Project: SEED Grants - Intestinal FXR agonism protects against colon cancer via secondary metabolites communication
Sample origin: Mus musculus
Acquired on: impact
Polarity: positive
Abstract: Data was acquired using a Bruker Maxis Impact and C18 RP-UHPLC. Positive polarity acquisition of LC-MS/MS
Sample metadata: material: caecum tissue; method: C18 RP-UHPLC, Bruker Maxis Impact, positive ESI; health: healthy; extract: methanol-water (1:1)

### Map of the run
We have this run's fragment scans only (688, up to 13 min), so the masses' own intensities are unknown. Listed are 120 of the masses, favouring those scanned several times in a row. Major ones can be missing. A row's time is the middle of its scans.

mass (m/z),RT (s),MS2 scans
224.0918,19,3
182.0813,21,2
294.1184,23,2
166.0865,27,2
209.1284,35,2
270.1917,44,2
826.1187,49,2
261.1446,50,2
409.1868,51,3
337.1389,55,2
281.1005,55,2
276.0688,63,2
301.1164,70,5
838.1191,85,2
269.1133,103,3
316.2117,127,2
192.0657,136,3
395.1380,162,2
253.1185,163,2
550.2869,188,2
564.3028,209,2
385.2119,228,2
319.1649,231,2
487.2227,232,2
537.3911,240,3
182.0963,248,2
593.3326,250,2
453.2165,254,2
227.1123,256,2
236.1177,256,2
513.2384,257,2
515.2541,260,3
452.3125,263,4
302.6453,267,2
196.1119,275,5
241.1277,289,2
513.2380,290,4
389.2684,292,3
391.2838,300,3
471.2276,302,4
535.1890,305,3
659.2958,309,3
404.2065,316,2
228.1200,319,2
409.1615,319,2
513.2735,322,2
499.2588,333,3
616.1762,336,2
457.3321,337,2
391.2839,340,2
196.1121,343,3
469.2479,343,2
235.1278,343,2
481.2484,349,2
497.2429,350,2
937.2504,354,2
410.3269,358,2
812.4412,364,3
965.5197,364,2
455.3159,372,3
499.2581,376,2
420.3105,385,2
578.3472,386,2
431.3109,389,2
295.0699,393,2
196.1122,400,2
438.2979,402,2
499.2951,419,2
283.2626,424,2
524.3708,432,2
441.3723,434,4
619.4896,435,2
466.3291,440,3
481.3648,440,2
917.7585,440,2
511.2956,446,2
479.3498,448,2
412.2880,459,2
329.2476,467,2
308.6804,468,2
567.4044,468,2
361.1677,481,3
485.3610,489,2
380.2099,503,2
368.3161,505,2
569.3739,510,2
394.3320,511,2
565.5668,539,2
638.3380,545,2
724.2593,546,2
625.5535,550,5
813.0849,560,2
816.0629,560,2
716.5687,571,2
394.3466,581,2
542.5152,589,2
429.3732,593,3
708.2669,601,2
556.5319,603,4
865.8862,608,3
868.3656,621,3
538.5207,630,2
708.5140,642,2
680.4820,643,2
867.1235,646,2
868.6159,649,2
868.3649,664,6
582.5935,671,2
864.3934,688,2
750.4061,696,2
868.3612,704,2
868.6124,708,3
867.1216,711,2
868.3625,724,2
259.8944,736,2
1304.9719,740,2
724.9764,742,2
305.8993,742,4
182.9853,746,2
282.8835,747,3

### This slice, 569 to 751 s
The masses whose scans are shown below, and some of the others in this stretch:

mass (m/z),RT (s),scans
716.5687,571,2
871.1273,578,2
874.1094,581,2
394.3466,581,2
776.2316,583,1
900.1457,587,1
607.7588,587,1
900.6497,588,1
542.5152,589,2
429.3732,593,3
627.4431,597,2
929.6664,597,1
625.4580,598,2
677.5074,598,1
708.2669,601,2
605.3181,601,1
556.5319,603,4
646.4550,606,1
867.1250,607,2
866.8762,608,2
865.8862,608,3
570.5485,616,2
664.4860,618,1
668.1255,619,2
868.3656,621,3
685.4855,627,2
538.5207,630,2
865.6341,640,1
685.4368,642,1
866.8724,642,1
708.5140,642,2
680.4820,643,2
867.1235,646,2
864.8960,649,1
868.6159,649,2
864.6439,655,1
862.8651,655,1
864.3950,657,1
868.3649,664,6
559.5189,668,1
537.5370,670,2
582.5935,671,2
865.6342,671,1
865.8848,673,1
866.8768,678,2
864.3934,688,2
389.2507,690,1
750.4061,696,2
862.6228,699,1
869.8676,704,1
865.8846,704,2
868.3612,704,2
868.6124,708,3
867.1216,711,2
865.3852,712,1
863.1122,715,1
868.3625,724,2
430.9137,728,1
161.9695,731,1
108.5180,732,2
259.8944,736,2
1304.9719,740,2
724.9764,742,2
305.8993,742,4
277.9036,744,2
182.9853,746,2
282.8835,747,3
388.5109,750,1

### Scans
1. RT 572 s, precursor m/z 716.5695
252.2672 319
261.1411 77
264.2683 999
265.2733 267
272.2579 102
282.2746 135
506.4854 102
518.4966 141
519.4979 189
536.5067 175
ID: Ion C40H78NO9+, likely [M+H]+ of C40H77NO9; structure open. Confidence 0.70. Likely class: Sphingolipids.
Annotated peaks: 264.2683: C18H34N+ | 272.2579: C16H34NO2+ | 506.4854: C37H62+• | 536.5067: C34H66NO3+ (C6H12O6 lost)

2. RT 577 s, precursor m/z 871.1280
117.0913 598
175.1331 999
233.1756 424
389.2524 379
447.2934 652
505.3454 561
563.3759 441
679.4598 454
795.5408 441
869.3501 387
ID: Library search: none. No confident formula. Small ions: 117.0913 C6H13O2+.

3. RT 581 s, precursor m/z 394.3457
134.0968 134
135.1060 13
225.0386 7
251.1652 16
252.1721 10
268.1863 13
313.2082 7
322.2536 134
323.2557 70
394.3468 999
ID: [M+H]+ of C28H43N, probably DODPA, CC(C)(C)CC(C)(C)c1ccc(Nc2ccc(C(C)(C)CC(C)(C)C)cc2)cc1. Confidence 0.72. Likely class: Benzene and substituted derivatives. This scan alone may not settle the call.
Candidates for C28H43N [M+H]+, with the chance of each: DODPA, CC(C)(C)CC(C)(C)c1ccc(Nc2ccc(C(C)(C)CC(C)(C)C)cc2)cc1, p=0.72 | CCC(C)CC(C)(C)c1ccc(Nc2ccc(C(C)(C)CC(C)(C)C)cc2)cc1, p=0.05 | something else, p=0.23
Annotated peaks: 134.0968: C9H12N+ | 322.2536: C23H32N+ (piece *C(C)(C)c1ccc(Nc2ccc(C(C)(C)CC(C)(C)C)cc2)cc1) | 394.3468: C28H44N+ (precursor)

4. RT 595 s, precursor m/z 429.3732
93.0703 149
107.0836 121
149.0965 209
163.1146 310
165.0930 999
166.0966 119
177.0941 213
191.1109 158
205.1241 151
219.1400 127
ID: Ion formula C29H49O2+; adduct and structure open. Some main peaks are unassigned, so the spectrum may be mixed.

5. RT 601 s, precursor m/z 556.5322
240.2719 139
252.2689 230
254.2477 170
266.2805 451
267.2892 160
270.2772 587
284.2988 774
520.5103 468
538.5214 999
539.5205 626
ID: Ion formula C34H70NO4+; adduct and structure open. This scan alone may not settle the call.

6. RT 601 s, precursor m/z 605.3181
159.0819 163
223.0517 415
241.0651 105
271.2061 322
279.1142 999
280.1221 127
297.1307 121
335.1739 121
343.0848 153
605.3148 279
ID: Formula C33H50O6P2, ion [M+H]+. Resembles Bis (2,4-di-tert-butylphenyl) pentaerythritol diphosphite (CC(C)(C)c1ccc(OP2OCC3(CO2)COP(Oc2ccc(C(C)(C)C)cc2C(C)(C)C)OC3)c(C(C)(C)C)c1) but not peak for peak; possibly an isomer.
Annotated peaks: 223.0517: C11H12O3P+ | 271.2061: C19H27O+ | 279.1142: C15H20O3P+ | 335.1739: C12H33O6P2+ | 605.3148: C33H51O6P2+ (precursor)

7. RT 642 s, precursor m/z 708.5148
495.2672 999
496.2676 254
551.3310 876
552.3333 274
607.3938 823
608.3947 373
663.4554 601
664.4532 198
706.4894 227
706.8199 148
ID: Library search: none. Candidate ion formulas, none certain: C51H66NO+, score 0.11. Precursor loses C2H7N to 663.4554.

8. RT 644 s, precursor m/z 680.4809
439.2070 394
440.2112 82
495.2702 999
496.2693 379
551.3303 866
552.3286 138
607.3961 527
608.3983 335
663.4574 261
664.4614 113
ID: Best ion formula, uncertain: C42H67NO4P+. This scan alone may not settle the call.

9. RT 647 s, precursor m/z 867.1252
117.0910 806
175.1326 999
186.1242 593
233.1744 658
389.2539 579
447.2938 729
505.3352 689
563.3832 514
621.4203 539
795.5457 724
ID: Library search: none. No confident formula. Small ions: 117.0910 C6H13O2+.

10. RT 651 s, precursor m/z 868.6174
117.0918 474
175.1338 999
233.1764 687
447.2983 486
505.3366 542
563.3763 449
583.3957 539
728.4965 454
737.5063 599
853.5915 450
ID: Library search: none. No confident formula. Small ions: 117.0918 C6H13O2+.

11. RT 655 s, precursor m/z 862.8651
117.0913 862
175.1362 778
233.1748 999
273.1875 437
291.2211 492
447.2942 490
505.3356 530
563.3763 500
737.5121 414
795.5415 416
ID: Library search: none. No confident formula. Small ions: 117.0913 C6H13O2+.

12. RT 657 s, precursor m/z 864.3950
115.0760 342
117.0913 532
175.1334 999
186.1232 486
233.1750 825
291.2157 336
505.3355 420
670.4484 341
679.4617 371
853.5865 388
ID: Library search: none. No confident formula. Small ions: 117.0913 C6H13O2+, 115.0760 C6H11O2+.

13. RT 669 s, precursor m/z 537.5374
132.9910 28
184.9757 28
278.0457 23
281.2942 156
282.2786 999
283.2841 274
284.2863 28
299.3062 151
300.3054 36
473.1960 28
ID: Ion C34H69N2O2+, likely [M+H]+ of C34H68N2O2; structure open. This scan alone may not settle the call. Confidence 0.89.
Candidates for C34H68N2O2 [M+H]+, with the chance of each: N-[2-(hexadecanoylamino)ethyl]hexadecanamide, CCCCCCCCCCCCCCCC(=O)NCCNC(=O)CCCCCCCCCCCCCCC, p=0.41 | something else, p=0.59
Annotated peaks: 281.2942: C18H37N2+ | 282.2786: C18H36NO+ | 299.3062: C18H39N2O+

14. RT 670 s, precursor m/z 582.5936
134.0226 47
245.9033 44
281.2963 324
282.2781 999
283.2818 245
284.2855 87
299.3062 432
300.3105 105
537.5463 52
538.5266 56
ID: Tentatively N-[2-(hexadecanoylamino)ethyl]octadecanamide, CCCCCCCCCCCCCCCCCC(=O)NCCNC(=O)CCCCCCCCCCCCCCC or a related isomer (C36H72N2O2, [M+NH4]+). Confidence 0.68.
Annotated peaks: 281.2963: C18H37N2+ | 282.2781: C18H36NO+ | 299.3062: C18H39N2O+

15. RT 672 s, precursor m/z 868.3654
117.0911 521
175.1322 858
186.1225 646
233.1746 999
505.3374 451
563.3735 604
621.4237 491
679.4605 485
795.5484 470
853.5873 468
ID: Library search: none. No confident formula. Small ions: 117.0911 C6H13O2+.

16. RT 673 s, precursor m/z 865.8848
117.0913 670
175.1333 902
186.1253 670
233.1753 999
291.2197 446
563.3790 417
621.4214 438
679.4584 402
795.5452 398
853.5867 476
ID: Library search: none. No confident formula. Small ions: 117.0913 C6H13O2+.

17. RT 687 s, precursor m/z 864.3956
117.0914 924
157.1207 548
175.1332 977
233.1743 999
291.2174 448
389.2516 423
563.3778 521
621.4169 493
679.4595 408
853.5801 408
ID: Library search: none. No confident formula. Small ions: 117.0914 C6H13O2+.

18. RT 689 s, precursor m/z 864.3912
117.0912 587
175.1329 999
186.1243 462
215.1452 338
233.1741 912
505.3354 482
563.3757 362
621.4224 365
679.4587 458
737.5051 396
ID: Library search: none. No confident formula. Small ions: 117.0912 C6H13O2+.

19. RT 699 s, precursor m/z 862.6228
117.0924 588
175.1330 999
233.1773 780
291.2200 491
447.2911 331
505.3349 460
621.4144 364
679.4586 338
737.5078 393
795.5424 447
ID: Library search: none. No confident formula.

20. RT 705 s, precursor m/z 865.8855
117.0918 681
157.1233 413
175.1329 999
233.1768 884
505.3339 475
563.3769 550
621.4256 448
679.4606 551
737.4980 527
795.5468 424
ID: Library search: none. No confident formula. Small ions: 117.0918 C6H13O2+.

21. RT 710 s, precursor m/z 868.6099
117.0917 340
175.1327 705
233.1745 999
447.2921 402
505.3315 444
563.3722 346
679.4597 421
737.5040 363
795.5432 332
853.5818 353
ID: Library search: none. No confident formula. Small ions: 117.0917 C6H13O2+.

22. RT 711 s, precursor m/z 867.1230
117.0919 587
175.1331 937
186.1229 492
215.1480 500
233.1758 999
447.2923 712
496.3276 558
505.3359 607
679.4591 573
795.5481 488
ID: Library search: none. No confident formula. Small ions: 117.0919 C6H13O2+.

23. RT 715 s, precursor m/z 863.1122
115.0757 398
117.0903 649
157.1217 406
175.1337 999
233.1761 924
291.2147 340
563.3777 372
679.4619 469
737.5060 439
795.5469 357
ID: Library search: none. No confident formula. Small ions: 115.0757 C6H11O2+.

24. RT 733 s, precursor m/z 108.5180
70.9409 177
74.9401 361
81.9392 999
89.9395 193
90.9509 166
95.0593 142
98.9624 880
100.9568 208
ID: Likely inorganic or metal-containing ion. Confidence 0.80.

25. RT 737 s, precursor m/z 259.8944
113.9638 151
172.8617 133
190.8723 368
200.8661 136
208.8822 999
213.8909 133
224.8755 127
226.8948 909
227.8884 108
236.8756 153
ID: Likely inorganic or metal-containing ion. Confidence 0.80.

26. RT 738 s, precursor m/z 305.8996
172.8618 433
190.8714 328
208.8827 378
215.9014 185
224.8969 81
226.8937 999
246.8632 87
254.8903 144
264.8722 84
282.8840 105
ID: Likely inorganic or metal-containing ion. Confidence 0.80.

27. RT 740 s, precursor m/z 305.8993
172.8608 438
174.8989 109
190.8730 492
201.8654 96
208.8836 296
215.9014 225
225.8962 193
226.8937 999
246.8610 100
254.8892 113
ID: Likely inorganic or metal-containing ion. Confidence 0.80.

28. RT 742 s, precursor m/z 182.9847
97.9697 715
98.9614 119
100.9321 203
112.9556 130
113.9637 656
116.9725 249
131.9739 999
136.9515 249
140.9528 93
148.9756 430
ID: Likely inorganic or metal-containing ion. Confidence 0.80.

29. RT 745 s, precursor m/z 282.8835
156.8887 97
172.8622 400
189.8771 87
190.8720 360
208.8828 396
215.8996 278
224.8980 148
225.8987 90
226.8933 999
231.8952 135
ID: Likely inorganic or metal-containing ion. Confidence 0.80.

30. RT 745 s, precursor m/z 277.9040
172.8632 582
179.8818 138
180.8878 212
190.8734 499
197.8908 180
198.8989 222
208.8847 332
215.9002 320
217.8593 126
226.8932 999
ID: Likely inorganic or metal-containing ion. Confidence 0.80.

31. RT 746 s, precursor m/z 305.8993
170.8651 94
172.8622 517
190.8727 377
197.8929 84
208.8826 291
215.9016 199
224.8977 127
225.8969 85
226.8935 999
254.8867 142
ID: Likely inorganic or metal-containing ion. Confidence 0.80.

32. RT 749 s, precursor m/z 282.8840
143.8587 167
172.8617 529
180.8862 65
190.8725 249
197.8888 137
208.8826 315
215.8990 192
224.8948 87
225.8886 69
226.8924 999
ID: Likely inorganic or metal-containing ion. Confidence 0.80.

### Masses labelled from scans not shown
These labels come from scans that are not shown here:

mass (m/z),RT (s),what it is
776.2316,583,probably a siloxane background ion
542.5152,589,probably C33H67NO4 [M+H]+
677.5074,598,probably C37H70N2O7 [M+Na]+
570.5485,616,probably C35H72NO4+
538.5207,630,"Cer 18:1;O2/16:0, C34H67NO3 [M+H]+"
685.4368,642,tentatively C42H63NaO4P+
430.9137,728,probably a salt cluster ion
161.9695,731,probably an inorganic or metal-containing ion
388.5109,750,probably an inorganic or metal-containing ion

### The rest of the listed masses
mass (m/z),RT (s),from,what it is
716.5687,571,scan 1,probably C40H77NO9 [M+H]+
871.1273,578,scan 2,unlabelled
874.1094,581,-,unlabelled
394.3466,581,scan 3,"likely DODPA, C28H43N [M+H]+, usually a lab contaminant"
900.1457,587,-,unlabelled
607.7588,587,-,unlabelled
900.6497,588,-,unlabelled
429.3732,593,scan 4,probably C29H49O2+ (the spectrum may be mixed)
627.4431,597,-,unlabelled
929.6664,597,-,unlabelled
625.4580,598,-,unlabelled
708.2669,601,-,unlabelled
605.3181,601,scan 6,"tentatively Bis (2,4-di-tert-butylphenyl) pentaerythritol diphosphite or an isomer, C33H50O6P2 [M+H]+, usually a lab contaminant"
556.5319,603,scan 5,probably C34H70NO4+
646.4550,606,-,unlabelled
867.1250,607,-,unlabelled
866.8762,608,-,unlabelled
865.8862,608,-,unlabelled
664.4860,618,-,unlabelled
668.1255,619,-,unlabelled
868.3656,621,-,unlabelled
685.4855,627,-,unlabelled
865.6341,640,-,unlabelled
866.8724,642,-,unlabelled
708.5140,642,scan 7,unlabelled
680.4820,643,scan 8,tentatively C42H67NO4P+
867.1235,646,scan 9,unlabelled
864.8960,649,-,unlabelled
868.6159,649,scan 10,unlabelled
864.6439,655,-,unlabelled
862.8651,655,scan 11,unlabelled
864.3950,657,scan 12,unlabelled
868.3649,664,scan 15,unlabelled
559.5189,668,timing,probably [M+Na]+ of the molecule that gives 537.5370 (C34H68N2O2)
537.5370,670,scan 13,probably C34H68N2O2 [M+H]+
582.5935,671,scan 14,"tentatively N-[2-(hexadecanoylamino)ethyl]octadecanamide or an isomer, C36H72N2O2 [M+NH4]+, usually a lab contaminant"
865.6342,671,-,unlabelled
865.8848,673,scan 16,unlabelled
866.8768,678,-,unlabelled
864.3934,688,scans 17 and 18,unlabelled
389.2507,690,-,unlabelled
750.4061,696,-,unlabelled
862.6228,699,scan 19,unlabelled
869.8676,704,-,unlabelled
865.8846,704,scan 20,unlabelled
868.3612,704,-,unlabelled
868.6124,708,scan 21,unlabelled
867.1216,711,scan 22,unlabelled
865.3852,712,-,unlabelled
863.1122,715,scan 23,unlabelled
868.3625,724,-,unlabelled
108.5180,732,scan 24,probably an inorganic or metal-containing ion
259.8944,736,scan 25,probably an inorganic or metal-containing ion
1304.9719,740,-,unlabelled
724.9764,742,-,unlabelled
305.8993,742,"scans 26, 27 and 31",probably an inorganic or metal-containing ion
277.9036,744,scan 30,probably an inorganic or metal-containing ion
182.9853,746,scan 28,probably an inorganic or metal-containing ion
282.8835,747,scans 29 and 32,probably an inorganic or metal-containing ion

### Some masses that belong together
- At 670 s, 2 masses probably come from one molecule, C34H68N2O2: 537.5370 [M+H]+ and 559.5189 [M+Na]+.